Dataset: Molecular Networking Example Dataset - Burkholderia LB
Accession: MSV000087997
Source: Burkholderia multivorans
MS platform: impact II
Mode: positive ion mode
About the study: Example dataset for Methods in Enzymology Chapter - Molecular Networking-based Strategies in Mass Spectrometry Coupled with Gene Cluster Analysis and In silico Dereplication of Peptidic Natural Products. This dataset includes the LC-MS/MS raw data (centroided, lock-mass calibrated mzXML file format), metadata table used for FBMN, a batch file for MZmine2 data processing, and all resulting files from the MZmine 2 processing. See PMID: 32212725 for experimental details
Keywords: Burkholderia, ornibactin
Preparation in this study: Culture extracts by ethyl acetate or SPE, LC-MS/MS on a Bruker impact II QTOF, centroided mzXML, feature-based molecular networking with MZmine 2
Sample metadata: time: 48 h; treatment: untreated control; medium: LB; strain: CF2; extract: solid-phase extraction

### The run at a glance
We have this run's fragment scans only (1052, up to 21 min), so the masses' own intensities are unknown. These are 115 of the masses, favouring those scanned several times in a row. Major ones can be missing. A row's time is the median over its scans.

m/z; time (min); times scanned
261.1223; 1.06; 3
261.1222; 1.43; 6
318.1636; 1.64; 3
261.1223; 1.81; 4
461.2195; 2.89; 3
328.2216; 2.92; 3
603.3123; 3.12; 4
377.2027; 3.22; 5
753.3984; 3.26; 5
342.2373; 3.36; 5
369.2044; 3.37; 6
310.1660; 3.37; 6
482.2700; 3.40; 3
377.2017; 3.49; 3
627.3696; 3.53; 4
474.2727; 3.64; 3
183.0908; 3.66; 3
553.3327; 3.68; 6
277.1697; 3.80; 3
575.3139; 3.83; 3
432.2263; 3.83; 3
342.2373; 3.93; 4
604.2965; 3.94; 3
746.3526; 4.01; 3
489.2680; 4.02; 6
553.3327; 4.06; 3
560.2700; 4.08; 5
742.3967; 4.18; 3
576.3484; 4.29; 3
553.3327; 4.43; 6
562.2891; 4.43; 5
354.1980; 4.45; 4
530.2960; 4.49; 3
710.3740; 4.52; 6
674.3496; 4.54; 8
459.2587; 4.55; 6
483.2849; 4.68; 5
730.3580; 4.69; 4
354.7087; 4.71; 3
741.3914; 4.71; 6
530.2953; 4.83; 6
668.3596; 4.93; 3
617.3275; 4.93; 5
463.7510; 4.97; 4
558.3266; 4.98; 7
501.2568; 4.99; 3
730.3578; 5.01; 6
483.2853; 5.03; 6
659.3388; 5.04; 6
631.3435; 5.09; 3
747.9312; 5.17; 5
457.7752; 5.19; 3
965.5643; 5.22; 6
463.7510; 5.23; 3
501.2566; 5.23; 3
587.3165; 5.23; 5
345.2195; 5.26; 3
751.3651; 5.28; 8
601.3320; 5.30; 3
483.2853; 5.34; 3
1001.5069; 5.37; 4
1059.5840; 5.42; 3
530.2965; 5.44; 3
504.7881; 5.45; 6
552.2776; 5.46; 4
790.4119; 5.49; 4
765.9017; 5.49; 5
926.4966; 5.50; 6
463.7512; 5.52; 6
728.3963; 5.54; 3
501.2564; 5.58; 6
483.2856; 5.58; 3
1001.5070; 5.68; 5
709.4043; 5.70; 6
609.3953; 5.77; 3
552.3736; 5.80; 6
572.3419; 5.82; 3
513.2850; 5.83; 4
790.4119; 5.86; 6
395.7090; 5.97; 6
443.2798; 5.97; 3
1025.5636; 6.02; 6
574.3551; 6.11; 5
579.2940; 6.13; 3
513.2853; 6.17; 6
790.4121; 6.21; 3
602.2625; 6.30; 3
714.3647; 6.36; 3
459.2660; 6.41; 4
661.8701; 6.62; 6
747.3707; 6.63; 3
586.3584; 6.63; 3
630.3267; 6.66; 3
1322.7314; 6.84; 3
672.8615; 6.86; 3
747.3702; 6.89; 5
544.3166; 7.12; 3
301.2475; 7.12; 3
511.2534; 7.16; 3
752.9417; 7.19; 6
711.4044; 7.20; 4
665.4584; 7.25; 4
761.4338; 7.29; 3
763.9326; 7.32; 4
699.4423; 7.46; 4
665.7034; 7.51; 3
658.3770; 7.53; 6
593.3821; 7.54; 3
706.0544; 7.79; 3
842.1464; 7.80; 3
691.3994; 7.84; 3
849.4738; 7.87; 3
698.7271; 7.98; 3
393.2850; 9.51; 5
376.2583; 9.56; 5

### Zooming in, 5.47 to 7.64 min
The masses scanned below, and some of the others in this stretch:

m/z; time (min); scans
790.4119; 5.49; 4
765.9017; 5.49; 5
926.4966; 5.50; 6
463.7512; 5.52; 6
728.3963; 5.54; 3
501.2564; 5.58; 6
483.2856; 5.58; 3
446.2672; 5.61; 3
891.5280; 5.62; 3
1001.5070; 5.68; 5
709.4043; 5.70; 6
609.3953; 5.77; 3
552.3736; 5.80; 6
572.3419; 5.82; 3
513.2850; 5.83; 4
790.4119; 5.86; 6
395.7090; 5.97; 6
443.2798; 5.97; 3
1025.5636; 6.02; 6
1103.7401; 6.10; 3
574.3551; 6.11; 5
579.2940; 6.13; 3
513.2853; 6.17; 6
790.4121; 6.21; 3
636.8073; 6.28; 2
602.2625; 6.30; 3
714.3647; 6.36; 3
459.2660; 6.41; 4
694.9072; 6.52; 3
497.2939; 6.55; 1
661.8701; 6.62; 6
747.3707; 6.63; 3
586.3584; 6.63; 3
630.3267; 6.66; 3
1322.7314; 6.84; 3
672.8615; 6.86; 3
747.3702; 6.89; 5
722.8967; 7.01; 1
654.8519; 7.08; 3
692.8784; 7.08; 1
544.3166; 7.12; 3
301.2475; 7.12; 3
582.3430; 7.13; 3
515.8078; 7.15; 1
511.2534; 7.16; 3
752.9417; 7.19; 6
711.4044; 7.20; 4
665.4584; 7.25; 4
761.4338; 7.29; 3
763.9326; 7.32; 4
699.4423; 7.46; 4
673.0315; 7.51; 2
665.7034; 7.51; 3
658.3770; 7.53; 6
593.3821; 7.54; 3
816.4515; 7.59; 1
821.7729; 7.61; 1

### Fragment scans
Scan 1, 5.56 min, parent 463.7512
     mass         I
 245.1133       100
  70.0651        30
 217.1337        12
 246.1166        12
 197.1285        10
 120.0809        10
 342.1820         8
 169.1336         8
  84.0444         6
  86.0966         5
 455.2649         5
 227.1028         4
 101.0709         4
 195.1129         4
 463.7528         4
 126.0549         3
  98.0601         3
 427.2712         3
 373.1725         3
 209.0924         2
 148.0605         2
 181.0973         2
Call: Small ions: 120.0809 C8H10N+, 70.0651 C4H8N+.

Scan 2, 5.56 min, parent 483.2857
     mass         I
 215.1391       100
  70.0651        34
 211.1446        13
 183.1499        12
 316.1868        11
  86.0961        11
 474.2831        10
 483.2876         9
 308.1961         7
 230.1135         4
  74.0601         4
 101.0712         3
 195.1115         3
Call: Small ions: 86.0961 C5H12N+, 70.0651 C4H8N+.

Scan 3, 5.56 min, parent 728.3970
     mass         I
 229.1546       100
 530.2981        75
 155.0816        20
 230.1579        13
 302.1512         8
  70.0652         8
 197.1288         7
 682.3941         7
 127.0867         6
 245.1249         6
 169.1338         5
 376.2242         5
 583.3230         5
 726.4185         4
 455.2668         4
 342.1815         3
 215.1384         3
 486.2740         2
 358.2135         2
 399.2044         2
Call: Tentative composition C36H54N7O9+. Confidence 0.62.
Peak formulas, by exact mass:
m/z 70.0652 C4H8N+
m/z 127.0867 C6H11N2O+
m/z 155.0816 C7H11N2O2+
m/z 169.1338 C9H17N2O+
m/z 197.1288 C10H17N2O2+
m/z 229.1546 C11H21N2O3+
m/z 245.1249 C9H17N4O4+
m/z 682.3941 C35H52N7O7+

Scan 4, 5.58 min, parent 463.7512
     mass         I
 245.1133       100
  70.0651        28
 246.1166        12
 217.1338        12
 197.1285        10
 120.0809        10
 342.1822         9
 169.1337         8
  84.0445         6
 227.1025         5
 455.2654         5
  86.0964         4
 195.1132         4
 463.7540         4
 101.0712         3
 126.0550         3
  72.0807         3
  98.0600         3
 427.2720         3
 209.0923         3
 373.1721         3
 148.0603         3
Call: Small ions: 120.0809 C8H10N+, 84.0445 C4H6NO+, 70.0651 C4H8N+.

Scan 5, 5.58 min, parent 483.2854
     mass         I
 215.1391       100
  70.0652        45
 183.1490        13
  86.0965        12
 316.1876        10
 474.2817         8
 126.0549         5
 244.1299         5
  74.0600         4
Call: Tentative formulas, best first: C28H39N2O5+ 0.08. Small ions: 86.0965 C5H12N+, 70.0652 C4H8N+.

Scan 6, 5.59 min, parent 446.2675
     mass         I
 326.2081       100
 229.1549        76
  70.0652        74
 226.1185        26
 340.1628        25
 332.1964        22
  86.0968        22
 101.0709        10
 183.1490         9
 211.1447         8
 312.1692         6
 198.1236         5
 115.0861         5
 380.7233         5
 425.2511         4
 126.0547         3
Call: Small ions: 115.0861 C5H11N2O+, 101.0709 C4H9N2O+, 86.0968 C5H12N+, 70.0652 C4H8N+.

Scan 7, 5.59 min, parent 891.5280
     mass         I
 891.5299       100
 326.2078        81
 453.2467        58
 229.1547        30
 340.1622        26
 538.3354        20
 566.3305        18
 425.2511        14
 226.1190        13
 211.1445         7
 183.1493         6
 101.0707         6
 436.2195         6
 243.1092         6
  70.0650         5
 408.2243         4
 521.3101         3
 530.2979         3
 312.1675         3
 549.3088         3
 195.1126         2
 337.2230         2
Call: [M+H]+ of C42H70N10O11; a weak lead is CCC(C)C(NC(=O)C(CC(N)=O)NC(=O)C(CCC(N)=O)NC(=O)C1CCCN1C(=O)C(N)CC(C)C)C(=O)N1CCCC1C(=O)N1CCCC1C(=O)NC(CC(C)C)C(=O)O or something close to it. Confidence 0.51.
Peak formulas, by exact mass:
m/z 70.0650 C4H8N+
m/z 101.0707 C4H9N2O+
m/z 226.1190 C10H16N3O3+
m/z 229.1547 C11H21N2O3+
m/z 891.5299 precursor
Structure candidates for C42H70N10O11 [M+H]+, most likely first:
CCC(C)C(NC(=O)C(CC(N)=O)NC(=O)C(CCC(N)=O)NC(=O)C1CCCN1C(=O)C(N)CC(C)C)C(=O)N1CCCC1C(=O)N1CCCC1C(=O)NC(CC(C)C)C(=O)O 13%
something else 87%

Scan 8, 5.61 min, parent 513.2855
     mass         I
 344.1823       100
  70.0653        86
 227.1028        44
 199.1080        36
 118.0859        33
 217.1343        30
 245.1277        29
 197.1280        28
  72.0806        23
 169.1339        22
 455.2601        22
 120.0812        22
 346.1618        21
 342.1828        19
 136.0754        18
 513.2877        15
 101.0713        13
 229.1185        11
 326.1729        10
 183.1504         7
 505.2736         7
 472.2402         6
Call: Small ions: 120.0812 C8H10N+, 118.0859 C5H12NO2+, 101.0713 C4H9N2O+, 72.0806 C4H10N+, 70.0653 C4H8N+.

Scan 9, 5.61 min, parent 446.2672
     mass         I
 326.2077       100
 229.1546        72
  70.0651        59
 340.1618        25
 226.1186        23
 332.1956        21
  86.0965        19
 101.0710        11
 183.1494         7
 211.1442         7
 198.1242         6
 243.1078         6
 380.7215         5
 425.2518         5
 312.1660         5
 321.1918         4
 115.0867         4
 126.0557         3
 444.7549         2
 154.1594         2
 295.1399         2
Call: Small ions: 101.0710 C4H9N2O+, 86.0965 C5H12N+, 70.0651 C4H8N+.

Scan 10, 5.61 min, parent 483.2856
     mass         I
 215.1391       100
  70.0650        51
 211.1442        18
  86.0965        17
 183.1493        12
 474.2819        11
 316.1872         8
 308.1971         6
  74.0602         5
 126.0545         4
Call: Small ions: 86.0965 C5H12N+, 74.0602 C3H8NO+, 70.0650 C4H8N+.

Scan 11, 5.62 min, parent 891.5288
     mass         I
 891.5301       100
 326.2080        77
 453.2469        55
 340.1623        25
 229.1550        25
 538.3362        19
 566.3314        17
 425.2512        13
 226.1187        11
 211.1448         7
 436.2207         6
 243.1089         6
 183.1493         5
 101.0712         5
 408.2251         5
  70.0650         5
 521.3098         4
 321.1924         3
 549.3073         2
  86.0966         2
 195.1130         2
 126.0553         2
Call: [M+H]+ of C42H70N10O11; a weak lead is CCC(C)C(NC(=O)C(CC(N)=O)NC(=O)C(CCC(N)=O)NC(=O)C1CCCN1C(=O)C(N)CC(C)C)C(=O)N1CCCC1C(=O)N1CCCC1C(=O)NC(CC(C)C)C(=O)O or something close to it. Confidence 0.51.
Peak formulas, by exact mass:
m/z 70.0650 C4H8N+
m/z 101.0712 C4H9N2O+
m/z 226.1187 C10H16N3O3+
m/z 229.1550 C11H21N2O3+
m/z 891.5301 precursor
Structure candidates for C42H70N10O11 [M+H]+, most likely first:
CCC(C)C(NC(=O)C(CC(N)=O)NC(=O)C(CCC(N)=O)NC(=O)C1CCCN1C(=O)C(N)CC(C)C)C(=O)N1CCCC1C(=O)N1CCCC1C(=O)NC(CC(C)C)C(=O)O 13%
something else 87%

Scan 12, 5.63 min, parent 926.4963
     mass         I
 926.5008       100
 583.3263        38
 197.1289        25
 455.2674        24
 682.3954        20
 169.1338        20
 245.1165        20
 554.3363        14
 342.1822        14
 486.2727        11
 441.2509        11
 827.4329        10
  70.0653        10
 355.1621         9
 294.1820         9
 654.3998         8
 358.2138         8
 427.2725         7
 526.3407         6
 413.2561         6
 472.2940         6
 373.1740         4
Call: Tentative composition C45H68N9O12+. A better scan would help confirm this. Confidence 0.72.
Peak formulas, by exact mass:
m/z 70.0653 C4H8N+
m/z 169.1338 C9H17N2O+
m/z 197.1289 C10H17N2O2+
m/z 827.4329 C40H59N8O11+
m/z 926.5008 precursor

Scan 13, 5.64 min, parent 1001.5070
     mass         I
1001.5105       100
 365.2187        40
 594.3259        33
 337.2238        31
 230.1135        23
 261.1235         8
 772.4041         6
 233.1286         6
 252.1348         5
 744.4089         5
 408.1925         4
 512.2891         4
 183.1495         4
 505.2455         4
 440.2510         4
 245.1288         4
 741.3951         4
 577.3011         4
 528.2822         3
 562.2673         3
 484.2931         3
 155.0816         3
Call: [M+H]+ of C50H68N10O12; a weak lead is CCC(C)C(NC(=O)C1CCCN1C(=O)CNC(=O)C1CCCN1C(=O)C(Cc1ccccc1)NC(=O)C1CCCN1C(=O)C(N)Cc1ccc(O)cc1)C(=O)N1CCCC1C(=O)NC(CC(N)=O)C(=O)O or something close to it. Confidence 0.51. Likely class: Carboxylic acids and derivatives.
Peak formulas, by exact mass:
m/z 155.0816 C7H11N2O2+
m/z 233.1286 C13H17N2O2+
m/z 252.1348 C12H18N3O3+
m/z 1001.5105 precursor
Structure candidates for C50H68N10O12 [M+H]+, most likely first:
CCC(C)C(NC(=O)C1CCCN1C(=O)CNC(=O)C1CCCN1C(=O)C(Cc1ccccc1)NC(=O)C1CCCN1C(=O)C(N)Cc1ccc(O)cc1)C(=O)N1CCCC1C(=O)NC(CC(N)=O)C(=O)O 38%
something else 62%

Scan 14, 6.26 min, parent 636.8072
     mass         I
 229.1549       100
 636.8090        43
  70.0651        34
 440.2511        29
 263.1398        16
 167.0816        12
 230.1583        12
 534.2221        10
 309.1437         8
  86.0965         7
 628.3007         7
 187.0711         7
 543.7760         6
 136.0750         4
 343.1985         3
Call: Small ions: 86.0965 C5H12N+, 70.0651 C4H8N+.

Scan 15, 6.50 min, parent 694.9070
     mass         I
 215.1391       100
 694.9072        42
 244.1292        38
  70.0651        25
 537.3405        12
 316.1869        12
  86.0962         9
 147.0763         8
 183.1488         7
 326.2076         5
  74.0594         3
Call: Small ions: 86.0962 C5H12N+, 70.0651 C4H8N+.

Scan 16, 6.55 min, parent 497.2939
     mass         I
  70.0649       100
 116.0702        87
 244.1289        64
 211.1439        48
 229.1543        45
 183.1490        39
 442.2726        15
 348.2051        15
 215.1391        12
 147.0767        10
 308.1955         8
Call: Tentative composition C24H41N4O7+. Confidence 0.56.
Peak formulas, by exact mass:
m/z 70.0649 C4H8N+
m/z 116.0702 C5H10NO2+
m/z 147.0767 C5H11N2O3+
m/z 215.1391 C10H19N2O3+
m/z 229.1543 C11H21N2O3+
m/z 244.1289 C10H18N3O4+
m/z 308.1955 C16H26N3O3+
m/z 348.2051 C22H26N3O+

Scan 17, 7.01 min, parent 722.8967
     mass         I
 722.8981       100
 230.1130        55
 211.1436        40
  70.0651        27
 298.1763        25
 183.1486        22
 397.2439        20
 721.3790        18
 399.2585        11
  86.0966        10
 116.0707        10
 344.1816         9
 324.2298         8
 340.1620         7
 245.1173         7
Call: Small ions: 116.0707 C5H10NO2+, 86.0966 C5H12N+, 70.0651 C4H8N+.

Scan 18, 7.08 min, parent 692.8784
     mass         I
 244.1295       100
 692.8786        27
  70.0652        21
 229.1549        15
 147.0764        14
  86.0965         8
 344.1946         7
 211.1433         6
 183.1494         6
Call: Small ions: 86.0965 C5H12N+, 70.0652 C4H8N+.

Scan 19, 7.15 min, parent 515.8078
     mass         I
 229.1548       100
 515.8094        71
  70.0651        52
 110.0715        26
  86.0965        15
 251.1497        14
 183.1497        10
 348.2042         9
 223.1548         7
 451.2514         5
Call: Small ions: 86.0965 C5H12N+, 70.0651 C4H8N+.

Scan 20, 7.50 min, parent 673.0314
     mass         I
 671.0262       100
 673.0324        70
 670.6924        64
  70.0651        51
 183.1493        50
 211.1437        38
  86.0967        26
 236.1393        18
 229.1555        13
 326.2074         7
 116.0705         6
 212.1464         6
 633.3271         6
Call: Small ions: 116.0705 C5H10NO2+, 86.0967 C5H12N+, 70.0651 C4H8N+.

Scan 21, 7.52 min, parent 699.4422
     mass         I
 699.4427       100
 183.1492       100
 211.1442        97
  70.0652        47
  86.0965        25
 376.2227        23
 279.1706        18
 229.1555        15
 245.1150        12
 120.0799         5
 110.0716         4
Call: C37H59N6O7+; most likely C37H58N6O7 as [M+H]+. No structure assigned. Confidence 0.75.
Peak formulas, by exact mass:
m/z 70.0652 C4H8N+
m/z 86.0965 C5H12N+
m/z 120.0799 C8H10N+
m/z 229.1555 C11H21N2O3+
m/z 279.1706 C15H23N2O3+
m/z 699.4427 precursor

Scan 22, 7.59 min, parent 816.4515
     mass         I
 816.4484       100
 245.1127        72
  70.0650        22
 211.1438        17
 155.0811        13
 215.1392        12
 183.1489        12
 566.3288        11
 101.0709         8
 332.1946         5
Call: Small ions: 101.0709 C4H9N2O+, 70.0650 C4H8N+.

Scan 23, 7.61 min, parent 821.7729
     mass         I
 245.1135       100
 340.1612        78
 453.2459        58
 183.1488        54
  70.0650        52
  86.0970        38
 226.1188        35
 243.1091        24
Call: Small ions: 86.0970 C5H12N+, 70.0650 C4H8N+.

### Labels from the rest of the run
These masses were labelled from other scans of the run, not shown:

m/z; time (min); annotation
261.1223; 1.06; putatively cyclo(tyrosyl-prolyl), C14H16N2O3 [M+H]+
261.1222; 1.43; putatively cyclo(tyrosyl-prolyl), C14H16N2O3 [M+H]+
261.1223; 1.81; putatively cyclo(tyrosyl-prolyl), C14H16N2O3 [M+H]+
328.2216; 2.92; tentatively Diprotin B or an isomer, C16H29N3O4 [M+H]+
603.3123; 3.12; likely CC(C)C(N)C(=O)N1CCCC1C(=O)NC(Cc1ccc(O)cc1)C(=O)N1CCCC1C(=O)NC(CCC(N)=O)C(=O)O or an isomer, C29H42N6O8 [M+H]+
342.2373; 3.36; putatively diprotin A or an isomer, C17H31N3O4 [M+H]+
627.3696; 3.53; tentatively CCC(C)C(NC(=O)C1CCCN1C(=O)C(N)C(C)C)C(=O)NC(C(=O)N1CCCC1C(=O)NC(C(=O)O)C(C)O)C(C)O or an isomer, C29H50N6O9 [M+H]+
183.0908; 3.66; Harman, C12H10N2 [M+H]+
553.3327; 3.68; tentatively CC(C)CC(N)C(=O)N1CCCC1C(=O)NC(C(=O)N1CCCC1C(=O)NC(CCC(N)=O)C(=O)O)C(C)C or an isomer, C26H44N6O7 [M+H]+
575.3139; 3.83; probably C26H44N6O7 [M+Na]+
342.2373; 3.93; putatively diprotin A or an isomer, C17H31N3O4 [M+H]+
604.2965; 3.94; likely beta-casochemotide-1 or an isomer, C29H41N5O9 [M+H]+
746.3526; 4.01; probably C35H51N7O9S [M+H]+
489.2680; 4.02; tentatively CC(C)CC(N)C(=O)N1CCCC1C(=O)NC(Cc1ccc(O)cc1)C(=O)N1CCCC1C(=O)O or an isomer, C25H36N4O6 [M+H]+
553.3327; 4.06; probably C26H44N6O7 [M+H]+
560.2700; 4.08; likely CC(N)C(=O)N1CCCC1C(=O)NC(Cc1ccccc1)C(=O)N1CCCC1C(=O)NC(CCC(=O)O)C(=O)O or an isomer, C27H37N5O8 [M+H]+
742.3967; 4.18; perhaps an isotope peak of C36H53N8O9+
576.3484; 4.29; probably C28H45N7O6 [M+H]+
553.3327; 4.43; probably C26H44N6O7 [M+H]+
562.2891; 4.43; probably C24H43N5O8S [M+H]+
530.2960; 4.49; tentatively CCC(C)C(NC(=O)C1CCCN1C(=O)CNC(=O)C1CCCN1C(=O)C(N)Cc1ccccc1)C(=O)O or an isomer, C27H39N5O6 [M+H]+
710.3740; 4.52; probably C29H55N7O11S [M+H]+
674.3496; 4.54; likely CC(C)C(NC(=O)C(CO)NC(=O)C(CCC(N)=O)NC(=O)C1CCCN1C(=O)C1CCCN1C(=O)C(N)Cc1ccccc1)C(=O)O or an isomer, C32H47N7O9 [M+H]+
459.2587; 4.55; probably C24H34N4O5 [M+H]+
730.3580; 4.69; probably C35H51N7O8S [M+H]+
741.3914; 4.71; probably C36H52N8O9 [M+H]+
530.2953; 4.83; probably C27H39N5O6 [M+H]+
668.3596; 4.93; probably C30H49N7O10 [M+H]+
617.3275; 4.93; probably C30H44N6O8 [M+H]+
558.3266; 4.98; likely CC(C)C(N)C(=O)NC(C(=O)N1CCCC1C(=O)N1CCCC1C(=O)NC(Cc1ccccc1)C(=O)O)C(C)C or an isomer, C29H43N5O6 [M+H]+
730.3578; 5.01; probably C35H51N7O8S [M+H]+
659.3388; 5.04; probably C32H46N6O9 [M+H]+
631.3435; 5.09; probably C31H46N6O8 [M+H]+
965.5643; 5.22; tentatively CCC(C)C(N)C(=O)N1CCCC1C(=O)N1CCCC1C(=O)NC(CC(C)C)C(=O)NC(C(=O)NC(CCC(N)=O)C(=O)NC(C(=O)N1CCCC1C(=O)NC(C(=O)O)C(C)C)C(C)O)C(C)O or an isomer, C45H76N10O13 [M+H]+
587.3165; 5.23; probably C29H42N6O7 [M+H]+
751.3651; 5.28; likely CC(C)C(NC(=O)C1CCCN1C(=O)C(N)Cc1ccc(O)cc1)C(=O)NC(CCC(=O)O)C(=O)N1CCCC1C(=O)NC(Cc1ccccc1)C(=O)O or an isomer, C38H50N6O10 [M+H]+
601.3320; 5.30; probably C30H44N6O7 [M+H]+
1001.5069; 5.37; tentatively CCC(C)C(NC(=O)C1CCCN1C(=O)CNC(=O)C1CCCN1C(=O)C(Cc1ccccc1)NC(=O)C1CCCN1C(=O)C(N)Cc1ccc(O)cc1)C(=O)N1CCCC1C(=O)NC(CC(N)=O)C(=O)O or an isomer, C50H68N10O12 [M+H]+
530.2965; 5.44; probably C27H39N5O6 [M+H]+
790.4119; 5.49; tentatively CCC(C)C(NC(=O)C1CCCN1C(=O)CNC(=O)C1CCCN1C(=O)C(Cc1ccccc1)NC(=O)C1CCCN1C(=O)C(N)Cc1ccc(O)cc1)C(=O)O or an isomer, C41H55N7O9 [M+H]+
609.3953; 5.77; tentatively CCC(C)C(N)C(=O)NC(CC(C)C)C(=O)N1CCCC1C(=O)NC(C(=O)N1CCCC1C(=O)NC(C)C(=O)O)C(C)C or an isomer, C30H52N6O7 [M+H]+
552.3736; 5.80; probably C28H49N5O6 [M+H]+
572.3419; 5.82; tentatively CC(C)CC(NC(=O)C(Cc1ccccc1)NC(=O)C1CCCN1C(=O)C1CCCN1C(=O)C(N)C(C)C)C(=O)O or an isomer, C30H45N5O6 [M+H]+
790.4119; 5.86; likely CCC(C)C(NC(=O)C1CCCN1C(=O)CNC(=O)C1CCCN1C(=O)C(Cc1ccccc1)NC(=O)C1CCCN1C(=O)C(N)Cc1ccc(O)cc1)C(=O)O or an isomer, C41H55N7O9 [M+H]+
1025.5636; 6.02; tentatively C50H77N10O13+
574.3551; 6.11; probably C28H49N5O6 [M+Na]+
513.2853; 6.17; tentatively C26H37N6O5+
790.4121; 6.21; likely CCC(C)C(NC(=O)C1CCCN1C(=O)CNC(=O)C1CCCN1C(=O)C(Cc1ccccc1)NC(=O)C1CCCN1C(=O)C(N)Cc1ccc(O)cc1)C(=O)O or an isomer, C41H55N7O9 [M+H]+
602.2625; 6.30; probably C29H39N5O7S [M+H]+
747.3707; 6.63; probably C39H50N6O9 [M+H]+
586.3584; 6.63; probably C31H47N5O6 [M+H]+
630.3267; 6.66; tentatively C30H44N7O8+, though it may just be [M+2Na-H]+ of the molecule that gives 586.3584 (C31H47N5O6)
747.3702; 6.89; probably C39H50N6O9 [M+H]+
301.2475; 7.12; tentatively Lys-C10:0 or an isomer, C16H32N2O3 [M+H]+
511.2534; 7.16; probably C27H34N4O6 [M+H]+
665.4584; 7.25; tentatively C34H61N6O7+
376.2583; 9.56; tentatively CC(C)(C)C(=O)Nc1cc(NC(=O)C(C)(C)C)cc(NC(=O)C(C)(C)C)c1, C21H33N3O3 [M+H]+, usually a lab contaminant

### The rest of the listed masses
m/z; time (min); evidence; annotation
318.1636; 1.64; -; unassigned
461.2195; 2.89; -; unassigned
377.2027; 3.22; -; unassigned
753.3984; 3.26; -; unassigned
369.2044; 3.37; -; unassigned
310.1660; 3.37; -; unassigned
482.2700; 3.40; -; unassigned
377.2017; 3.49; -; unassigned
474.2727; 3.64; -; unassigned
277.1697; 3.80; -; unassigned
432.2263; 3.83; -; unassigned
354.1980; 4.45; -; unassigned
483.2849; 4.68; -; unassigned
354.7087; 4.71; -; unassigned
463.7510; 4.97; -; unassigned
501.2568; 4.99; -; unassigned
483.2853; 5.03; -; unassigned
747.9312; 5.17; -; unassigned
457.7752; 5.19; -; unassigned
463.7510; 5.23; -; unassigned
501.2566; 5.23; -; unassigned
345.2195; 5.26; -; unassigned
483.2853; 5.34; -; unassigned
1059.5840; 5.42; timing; probably [2M+H]+ of the molecule that gives 530.2965 (C27H39N5O6)
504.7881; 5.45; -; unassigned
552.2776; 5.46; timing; probably [M+Na]+ of the molecule that gives 530.2965 (C27H39N5O6)
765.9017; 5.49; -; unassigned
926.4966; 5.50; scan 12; tentatively C45H68N9O12+
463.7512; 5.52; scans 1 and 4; unassigned
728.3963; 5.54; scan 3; tentatively C36H54N7O9+
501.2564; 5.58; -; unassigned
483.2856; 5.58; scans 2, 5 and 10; unassigned
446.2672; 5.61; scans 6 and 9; unassigned
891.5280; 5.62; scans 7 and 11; tentatively CCC(C)C(NC(=O)C(CC(N)=O)NC(=O)C(CCC(N)=O)NC(=O)C1CCCN1C(=O)C(N)CC(C)C)C(=O)N1CCCC1C(=O)N1CCCC1C(=O)NC(CC(C)C)C(=O)O or an isomer, C42H70N10O11 [M+H]+
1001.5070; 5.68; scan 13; tentatively CCC(C)C(NC(=O)C1CCCN1C(=O)CNC(=O)C1CCCN1C(=O)C(Cc1ccccc1)NC(=O)C1CCCN1C(=O)C(N)Cc1ccc(O)cc1)C(=O)N1CCCC1C(=O)NC(CC(N)=O)C(=O)O or an isomer, C50H68N10O12 [M+H]+
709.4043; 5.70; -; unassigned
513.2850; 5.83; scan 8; unassigned
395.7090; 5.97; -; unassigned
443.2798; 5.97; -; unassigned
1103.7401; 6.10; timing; probably [2M+H]+ of the molecule that gives 574.3551 (C28H49N5O6)
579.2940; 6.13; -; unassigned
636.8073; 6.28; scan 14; unassigned
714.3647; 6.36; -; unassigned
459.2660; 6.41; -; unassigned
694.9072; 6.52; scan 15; unassigned
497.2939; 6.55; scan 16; tentatively C24H41N4O7+
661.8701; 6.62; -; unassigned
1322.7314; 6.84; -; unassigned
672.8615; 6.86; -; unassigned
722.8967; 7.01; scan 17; unassigned
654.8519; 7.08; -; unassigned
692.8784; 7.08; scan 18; unassigned
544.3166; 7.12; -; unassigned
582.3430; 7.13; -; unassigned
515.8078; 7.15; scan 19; unassigned
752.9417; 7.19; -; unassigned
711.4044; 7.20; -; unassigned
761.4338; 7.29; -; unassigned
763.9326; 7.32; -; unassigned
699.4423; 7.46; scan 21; probably C37H58N6O7 [M+H]+
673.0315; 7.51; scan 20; unassigned
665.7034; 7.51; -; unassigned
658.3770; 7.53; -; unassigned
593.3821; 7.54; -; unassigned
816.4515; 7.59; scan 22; unassigned
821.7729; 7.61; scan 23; unassigned
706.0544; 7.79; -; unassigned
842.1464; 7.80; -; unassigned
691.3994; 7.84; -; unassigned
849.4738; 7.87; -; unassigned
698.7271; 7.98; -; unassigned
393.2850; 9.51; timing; probably [M+NH4]+ of the molecule that gives 376.2583 (C21H33N3O3), usually a lab contaminant

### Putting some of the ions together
- At 5.44 min, 3 masses probably come from one molecule, C27H39N5O6: 530.2965 [M+H]+, 552.2776 [M+Na]+ and 1059.5840 [2M+H]+.
- At 6.11 min, 2 masses probably come from one molecule, C28H49N5O6: 574.3551 [M+Na]+ and 1103.7401 [2M+H]+.
- At 9.56 min, 2 masses probably come from one molecule, tentatively CC(C)(C)C(=O)Nc1cc(NC(=O)C(C)(C)C)cc(NC(=O)C(C)(C)C)c1 (C21H33N3O3), usually a lab contaminant: 376.2583 [M+H]+ and 393.2850 [M+NH4]+.